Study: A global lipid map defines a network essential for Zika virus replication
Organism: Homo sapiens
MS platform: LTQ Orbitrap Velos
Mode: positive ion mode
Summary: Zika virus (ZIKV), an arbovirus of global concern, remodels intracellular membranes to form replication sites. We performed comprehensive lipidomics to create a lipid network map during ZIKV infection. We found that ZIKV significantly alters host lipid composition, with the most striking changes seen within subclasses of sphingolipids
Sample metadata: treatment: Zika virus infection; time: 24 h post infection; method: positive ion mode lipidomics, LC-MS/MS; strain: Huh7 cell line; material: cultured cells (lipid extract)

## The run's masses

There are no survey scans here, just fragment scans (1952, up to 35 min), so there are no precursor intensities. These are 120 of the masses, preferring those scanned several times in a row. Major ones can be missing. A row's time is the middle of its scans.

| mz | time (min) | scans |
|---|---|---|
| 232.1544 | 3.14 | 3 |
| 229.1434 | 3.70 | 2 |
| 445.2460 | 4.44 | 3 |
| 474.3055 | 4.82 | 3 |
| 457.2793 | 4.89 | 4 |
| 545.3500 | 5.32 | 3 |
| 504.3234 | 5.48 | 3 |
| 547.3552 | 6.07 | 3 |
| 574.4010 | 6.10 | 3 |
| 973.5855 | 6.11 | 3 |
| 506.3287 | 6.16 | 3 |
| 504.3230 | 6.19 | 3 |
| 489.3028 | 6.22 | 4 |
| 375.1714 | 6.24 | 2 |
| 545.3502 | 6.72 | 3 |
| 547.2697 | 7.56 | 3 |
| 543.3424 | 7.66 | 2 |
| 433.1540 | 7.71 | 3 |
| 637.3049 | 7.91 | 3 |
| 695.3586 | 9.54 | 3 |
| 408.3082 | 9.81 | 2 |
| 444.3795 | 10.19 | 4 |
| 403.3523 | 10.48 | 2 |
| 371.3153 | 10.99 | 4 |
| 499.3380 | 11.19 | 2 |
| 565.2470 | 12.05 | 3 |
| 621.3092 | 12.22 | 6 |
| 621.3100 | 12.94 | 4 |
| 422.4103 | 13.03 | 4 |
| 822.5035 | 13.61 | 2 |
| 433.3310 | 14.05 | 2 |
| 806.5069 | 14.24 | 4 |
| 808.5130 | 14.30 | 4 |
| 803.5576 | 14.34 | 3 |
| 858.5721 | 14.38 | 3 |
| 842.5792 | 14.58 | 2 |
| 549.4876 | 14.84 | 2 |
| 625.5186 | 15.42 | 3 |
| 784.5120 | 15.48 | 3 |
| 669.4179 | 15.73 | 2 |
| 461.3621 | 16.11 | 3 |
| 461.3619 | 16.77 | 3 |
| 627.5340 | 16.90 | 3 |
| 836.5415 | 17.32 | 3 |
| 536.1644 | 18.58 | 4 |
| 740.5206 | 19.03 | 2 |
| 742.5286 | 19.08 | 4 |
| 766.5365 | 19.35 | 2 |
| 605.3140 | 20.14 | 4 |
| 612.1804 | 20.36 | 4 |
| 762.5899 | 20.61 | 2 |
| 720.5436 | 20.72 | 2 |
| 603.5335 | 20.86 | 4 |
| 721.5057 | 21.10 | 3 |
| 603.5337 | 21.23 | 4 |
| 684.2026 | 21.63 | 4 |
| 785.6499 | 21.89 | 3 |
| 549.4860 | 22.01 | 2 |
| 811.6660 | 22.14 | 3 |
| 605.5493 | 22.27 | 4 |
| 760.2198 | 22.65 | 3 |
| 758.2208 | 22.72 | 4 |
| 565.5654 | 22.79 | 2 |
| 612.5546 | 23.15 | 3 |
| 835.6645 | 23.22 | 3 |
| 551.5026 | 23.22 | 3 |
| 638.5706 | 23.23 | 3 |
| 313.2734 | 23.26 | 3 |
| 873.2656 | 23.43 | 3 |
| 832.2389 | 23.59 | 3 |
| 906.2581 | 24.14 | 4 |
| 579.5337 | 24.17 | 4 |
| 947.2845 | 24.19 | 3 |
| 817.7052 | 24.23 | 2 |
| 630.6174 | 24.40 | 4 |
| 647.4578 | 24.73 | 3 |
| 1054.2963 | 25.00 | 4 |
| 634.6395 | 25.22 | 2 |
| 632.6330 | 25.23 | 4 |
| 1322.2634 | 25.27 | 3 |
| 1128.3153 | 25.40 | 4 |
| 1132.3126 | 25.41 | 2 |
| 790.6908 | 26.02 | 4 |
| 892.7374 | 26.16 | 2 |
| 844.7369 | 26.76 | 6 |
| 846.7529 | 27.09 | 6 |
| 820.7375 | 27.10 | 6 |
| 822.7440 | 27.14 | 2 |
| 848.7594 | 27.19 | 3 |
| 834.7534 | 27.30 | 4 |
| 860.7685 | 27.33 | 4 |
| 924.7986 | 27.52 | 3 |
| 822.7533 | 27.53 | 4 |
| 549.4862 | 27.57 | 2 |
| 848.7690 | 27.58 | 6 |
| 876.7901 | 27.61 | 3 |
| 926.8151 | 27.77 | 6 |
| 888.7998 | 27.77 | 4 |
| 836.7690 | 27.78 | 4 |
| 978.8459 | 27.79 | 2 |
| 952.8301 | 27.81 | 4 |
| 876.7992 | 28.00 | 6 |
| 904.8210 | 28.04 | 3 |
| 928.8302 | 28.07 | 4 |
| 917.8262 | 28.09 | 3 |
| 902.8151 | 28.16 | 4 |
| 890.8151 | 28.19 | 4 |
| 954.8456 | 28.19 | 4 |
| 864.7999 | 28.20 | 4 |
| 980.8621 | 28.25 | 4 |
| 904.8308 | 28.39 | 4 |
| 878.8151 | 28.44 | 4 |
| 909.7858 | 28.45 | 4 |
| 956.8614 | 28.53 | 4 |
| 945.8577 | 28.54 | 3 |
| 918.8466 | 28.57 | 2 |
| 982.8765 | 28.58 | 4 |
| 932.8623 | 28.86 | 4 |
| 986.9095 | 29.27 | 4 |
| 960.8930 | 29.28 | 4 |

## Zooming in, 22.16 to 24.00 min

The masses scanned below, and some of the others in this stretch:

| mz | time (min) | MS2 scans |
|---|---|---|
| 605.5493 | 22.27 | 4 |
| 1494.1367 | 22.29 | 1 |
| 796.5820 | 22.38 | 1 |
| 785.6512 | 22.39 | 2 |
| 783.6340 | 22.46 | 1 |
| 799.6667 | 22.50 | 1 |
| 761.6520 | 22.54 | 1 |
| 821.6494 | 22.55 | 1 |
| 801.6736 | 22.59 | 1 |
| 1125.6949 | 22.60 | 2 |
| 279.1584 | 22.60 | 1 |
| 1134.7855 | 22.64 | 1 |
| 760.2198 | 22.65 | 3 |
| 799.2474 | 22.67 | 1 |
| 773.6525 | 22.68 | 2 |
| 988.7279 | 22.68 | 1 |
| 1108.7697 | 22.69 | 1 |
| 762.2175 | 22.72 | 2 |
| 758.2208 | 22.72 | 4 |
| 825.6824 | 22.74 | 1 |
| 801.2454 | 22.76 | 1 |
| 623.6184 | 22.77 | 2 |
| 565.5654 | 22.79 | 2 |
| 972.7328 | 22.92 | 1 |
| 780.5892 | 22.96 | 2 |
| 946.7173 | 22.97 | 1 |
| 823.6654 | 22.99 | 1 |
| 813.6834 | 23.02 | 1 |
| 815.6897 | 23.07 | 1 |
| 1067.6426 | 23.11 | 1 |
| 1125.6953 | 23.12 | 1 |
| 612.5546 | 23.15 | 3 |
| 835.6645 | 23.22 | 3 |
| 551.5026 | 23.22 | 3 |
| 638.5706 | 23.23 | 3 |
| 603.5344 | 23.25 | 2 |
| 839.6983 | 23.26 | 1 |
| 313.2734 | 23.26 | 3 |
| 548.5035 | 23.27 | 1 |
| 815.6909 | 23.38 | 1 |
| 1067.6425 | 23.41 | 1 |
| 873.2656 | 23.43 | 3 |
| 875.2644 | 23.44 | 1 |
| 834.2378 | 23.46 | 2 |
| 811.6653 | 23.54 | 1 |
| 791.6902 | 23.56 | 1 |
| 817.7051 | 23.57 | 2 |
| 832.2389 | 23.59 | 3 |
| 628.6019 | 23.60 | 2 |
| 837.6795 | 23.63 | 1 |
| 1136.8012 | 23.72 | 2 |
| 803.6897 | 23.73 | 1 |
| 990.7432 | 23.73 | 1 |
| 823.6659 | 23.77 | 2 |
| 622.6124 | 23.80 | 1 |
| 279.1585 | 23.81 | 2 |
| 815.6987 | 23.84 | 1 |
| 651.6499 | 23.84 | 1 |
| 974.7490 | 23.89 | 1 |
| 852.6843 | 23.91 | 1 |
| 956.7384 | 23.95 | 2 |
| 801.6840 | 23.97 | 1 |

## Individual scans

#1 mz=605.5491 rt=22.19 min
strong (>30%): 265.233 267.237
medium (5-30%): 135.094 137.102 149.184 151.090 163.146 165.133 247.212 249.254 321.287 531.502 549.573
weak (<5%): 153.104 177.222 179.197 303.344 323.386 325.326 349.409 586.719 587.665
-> Ion formula C39H73O4+; adduct and structure open. This scan alone may not settle the call.

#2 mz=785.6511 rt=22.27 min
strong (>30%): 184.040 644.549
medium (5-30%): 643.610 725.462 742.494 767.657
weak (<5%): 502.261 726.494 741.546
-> Best ion formula, uncertain: C45H90N2O6P+. (p = 0.72).
Annotated peaks: 184.040 C11H6NO2+

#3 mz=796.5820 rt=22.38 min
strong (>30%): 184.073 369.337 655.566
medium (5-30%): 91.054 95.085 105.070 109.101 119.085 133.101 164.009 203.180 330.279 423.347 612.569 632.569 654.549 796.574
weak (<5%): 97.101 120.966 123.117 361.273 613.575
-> Ion formula C45H83NO8P+; adduct and structure open. (p = 1.00).
Annotated peaks: 655.566 C43H75O4+; 613.575 C38H77O5+; 423.347 C26H47O4+; 369.337 C23H45O3+; 330.279 C22H36NO+; 203.180 C15H23+; 184.073 C5H15NO4P+; 133.101 C10H13+; 123.117 C9H15+; 119.085 C9H11+; 109.101 C8H13+; 105.070 C8H9+; 95.085 C7H11+; 91.054 C7H7+

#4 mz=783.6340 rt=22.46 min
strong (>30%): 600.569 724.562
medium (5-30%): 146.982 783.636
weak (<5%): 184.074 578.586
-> A weak lead: SM 38:0;O2, C43H89N2O6P, [M+Na]+. This ion alone may not settle the call. (p = 0.63).
Annotated peaks: 783.636 precursor; 724.562 C40H80NNaO6P+ (loss of C3H9N); 146.982 C2H5NaO4P+

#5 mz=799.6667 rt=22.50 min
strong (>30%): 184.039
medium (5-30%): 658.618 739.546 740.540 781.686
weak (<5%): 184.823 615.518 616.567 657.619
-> Ion C46H92N2O6P+, likely [M+H]+ of C46H91N2O6P; structure open. This scan alone may not settle the call. (p = 0.75).
Annotated peaks: 184.039 C11H6NO2+

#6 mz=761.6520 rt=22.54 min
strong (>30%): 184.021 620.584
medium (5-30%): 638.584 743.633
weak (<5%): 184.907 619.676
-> Best ion formula, uncertain: C43H90N2O6P+. This scan alone may not settle the call. Some main peaks are unassigned, so the spectrum may be mixed.

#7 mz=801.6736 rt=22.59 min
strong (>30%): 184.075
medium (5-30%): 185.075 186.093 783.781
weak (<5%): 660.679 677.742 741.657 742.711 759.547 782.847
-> Best ion formula, uncertain: C46H92N2O6P+. The selected precursor is its M+2 isotope peak.

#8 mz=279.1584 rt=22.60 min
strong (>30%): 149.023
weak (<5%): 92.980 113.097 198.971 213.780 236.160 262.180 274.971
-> Ion C16H23O4+, likely [M+H]+ of C16H22O4; structure open. (p = 0.86).
Possible structures for C16H22O4 [M+H]+ (probability): Diisobutyl phthalate, CC(C)COC(=O)c1ccccc1C(=O)OCC(C)C (29%); Dibutyl phthalate, CCCCOC(=O)c1ccccc1C(=O)OCCCC (8%); Octyl hydrogen phthalate, CCCCCCCCOC(=O)c1ccccc1C(=O)O (7%); MEHP, CCCCC(CC)COC(=O)c1ccccc1C(=O)O (5%); other (51%)
Annotated peaks: 149.023 C8H5O3+

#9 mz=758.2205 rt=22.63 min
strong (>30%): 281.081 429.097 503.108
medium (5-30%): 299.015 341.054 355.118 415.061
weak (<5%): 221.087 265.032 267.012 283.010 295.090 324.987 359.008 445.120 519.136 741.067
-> Reads as siloxane background ion. This scan alone may not settle the call. (p = 0.93)

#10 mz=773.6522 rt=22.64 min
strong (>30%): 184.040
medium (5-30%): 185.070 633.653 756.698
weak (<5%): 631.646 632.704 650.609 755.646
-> Likely the lipid SM 39:1;O2 (C44H89N2O6P, [M+H]+). (p = 0.72).
Annotated peaks: 633.653 C43H85O2+; 185.070 C11H9N2O+

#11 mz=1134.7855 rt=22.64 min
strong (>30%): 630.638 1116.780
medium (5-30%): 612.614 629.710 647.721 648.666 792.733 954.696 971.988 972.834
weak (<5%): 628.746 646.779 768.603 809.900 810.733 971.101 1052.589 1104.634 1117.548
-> Best ion formula, uncertain: C60H112NO18+. (p = 0.73).
Annotated peaks: 1116.780 C60H110NO17+ (loss of H2O); 954.696 C54H98O13+•; 792.733 C54H96O3+•; 648.666 C43H86NO2+

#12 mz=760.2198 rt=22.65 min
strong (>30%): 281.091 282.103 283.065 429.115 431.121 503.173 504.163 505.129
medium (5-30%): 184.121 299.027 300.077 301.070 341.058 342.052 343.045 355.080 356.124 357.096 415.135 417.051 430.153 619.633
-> Reads as siloxane background ion. This scan alone may not settle the call. (p = 0.93)

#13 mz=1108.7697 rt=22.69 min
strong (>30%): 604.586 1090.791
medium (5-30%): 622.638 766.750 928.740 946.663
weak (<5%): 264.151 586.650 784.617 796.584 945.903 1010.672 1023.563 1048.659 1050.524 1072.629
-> Best ion formula, uncertain: C58H110NO18+. This scan alone may not settle the call. Some main peaks are unassigned, so the spectrum may be mixed.

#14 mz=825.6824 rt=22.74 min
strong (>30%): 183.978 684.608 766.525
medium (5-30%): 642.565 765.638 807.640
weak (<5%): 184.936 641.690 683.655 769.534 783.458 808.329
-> Best ion formula, uncertain: C48H94N2O6P+. This scan alone may not settle the call.

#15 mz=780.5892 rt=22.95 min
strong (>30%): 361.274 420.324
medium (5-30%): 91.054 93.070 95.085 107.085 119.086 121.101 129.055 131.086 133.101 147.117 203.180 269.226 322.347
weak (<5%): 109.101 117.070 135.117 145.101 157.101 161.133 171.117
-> Ion formula C45H83NO7P+; adduct and structure open. (p = 1.00).
Annotated peaks: 361.274 C23H37O3+; 322.347 C22H44N+; 269.226 C20H29+; 203.180 C15H23+; 171.117 C13H15+; 157.101 C12H13+; 147.117 C11H15+; 135.117 C10H15+; 133.101 C10H13+; 131.086 C10H11+; 129.055 C6H9O3+; 121.101 C9H13+; 119.086 C9H11+; 117.070 C9H9+; 109.101 C8H13+; 107.085 C8H11+; 95.085 C7H11+; 93.070 C7H9+; 91.054 C7H7+

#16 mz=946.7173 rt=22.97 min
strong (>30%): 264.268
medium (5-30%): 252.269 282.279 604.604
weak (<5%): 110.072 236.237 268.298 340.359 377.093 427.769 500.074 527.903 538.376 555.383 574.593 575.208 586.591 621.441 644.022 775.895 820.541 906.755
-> Ion C52H100NO13+, likely [M+H]+ of C52H99NO13; structure open. (p = 0.98).
Annotated peaks: 604.604 C40H78NO2+; 282.279 C18H36NO+; 264.268 C18H34N+; 252.269 C17H34N+

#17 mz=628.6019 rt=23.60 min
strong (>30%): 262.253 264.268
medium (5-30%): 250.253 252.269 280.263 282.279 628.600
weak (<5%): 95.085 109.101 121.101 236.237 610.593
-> Ion formula C42H78NO2+; adduct and structure open. (p = 0.99).
Annotated peaks: 628.600 precursor; 282.279 C18H36NO+; 280.263 C18H34NO+; 264.268 C18H34N+; 262.253 C18H32N+; 252.269 C17H34N+; 250.253 C17H32N+

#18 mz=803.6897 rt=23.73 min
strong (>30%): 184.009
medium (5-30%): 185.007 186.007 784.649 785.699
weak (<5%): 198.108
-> Best ion formula, uncertain: C46H94N2O6P+. The selected precursor is its M+2 isotope peak.

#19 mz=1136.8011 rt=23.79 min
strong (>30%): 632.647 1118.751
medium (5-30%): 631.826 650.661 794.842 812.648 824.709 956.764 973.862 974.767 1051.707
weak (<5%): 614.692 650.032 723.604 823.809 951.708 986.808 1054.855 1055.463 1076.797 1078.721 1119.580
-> Best ion formula, uncertain: C60H114NO18+. This scan alone may not settle the call.

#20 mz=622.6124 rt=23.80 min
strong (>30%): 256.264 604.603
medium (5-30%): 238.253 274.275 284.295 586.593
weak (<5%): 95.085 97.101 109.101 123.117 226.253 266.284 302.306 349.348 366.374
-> Ion C40H80NO3+, likely [M+H]+ of C40H79NO3; structure open. (p = 0.99).
Annotated peaks: 604.603 C40H78NO2+ (loss of H2O); 586.593 C40H76NO+ (loss of 2 H2O); 284.295 C18H38NO+; 274.275 C16H36NO2+; 256.264 C16H34NO+; 238.253 C16H32N+

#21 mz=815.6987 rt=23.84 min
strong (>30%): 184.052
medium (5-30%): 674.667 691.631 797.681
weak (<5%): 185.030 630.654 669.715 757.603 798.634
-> Ion formula C47H96N2O6P+; adduct and structure open. This scan alone may not settle the call. (p = 0.92)

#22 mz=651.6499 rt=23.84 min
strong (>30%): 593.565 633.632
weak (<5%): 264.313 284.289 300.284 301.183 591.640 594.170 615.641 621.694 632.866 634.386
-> Reads as inorganic or metal-containing ion. (p = 0.65)

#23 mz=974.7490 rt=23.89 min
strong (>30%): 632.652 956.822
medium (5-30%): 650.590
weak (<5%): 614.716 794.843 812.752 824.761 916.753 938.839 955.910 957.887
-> Best ion formula, uncertain: C54H104NO13+. This scan alone may not settle the call. Some main peaks are unassigned, so the spectrum may be mixed.

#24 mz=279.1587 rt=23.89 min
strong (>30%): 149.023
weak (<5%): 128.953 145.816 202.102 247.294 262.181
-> Ion C16H23O4+, likely [M+H]+ of C16H22O4; structure open. (p = 0.98).
Annotated peaks: 149.023 C8H5O3+

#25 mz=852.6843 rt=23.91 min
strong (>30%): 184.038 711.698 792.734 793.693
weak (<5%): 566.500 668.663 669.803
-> Best ion formula, uncertain: C50H95NO7P+. This scan alone may not settle the call.

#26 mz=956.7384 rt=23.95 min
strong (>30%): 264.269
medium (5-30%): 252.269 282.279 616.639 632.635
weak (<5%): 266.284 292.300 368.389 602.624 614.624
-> A weak lead: Hex2Cer 42:1;O2, C54H103NO13, [M+H-H2O]+. (p = 0.67).
Annotated peaks: 632.635 C42H82NO2+; 616.639 C42H82NO+; 282.279 C18H36NO+; 264.269 C18H34N+; 252.269 C17H34N+

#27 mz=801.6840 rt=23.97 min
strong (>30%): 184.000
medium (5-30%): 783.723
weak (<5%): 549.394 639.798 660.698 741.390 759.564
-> Likely the lipid PE-Cer 44:1;O2 (C46H93N2O6P, [M+H]+). This scan alone may not settle the call. (p = 0.77).
Annotated peaks: 184.000 C3H7NO6P+

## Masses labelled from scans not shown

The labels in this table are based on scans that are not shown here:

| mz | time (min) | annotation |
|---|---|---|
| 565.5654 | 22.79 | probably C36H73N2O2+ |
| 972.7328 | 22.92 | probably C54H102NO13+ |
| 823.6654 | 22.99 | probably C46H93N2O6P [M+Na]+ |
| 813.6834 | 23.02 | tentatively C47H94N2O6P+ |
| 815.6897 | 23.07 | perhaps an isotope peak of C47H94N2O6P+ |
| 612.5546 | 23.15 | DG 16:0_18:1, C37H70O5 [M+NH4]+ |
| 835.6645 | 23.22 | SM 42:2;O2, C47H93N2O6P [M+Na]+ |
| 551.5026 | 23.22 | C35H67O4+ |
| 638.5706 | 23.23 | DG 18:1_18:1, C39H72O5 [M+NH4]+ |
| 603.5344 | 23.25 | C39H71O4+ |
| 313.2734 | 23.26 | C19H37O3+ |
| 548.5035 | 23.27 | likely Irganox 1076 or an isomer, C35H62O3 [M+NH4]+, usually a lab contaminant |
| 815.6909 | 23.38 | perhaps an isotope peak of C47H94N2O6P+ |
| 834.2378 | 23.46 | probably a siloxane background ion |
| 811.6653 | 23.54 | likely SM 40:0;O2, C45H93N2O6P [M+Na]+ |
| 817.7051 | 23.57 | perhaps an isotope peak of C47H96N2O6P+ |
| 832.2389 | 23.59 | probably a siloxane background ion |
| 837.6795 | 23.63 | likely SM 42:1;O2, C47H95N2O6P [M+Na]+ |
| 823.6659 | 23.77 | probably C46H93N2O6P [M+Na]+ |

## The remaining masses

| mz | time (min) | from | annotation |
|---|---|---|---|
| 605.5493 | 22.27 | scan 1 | probably C39H73O4+ |
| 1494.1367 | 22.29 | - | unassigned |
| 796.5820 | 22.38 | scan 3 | C45H83NO8P+ |
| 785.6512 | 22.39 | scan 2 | tentatively C45H90N2O6P+ |
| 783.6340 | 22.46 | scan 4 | tentatively SM 38:0;O2, C43H89N2O6P [M+Na]+ |
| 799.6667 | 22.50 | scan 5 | probably C46H91N2O6P [M+H]+ |
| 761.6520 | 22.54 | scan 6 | tentatively C43H90N2O6P+ (the spectrum may be mixed) |
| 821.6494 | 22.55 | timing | probably [M+Na]+ of the molecule that gives 799.6667 (C46H91N2O6P) |
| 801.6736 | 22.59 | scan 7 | perhaps an isotope peak of C46H92N2O6P+ |
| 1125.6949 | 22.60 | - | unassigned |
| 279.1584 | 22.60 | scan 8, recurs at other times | probably C16H22O4 [M+H]+ (perhaps background, or a peak's tail) |
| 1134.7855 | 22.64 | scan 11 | tentatively C60H112NO18+ |
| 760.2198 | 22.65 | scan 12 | probably a siloxane background ion |
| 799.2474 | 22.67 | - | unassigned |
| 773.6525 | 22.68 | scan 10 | likely SM 39:1;O2, C44H89N2O6P [M+H]+ |
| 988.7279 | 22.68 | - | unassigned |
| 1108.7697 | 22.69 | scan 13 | tentatively C58H110NO18+ (the spectrum may be mixed) |
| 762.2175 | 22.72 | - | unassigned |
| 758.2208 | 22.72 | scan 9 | probably a siloxane background ion |
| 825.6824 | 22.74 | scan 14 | tentatively C48H94N2O6P+ |
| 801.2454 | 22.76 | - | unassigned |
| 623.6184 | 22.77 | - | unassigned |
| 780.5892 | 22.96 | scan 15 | C45H83NO7P+ |
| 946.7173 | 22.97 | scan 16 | probably C52H99NO13 [M+H]+ |
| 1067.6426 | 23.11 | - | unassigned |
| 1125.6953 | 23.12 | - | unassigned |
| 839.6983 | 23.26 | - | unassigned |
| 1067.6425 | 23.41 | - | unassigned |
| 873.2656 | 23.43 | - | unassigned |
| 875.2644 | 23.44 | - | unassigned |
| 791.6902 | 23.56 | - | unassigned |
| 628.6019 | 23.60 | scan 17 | C42H78NO2+ |
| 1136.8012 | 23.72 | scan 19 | tentatively C60H114NO18+ |
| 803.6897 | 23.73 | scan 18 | perhaps an isotope peak of C46H94N2O6P+ |
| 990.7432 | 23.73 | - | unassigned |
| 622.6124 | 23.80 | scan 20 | probably C40H79NO3 [M+H]+ |
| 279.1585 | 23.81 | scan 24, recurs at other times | probably C16H22O4 [M+H]+ (perhaps background, or a peak's tail) |
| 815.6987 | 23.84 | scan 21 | probably C47H96N2O6P+ |
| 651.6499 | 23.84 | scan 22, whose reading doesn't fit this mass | unassigned |
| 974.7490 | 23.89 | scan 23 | tentatively C54H104NO13+ (the spectrum may be mixed) |
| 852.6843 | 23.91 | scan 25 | tentatively C50H95NO7P+ |
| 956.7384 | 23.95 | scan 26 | tentatively Hex2Cer 42:1;O2, C54H103NO13 [M+H-H2O]+ |
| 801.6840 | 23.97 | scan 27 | likely PE-Cer 44:1;O2, C46H93N2O6P [M+H]+ |

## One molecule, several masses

- At 22.50 min, 2 masses probably come from one molecule, C46H91N2O6P: 799.6667 [M+H]+ and 821.6494 [M+Na]+.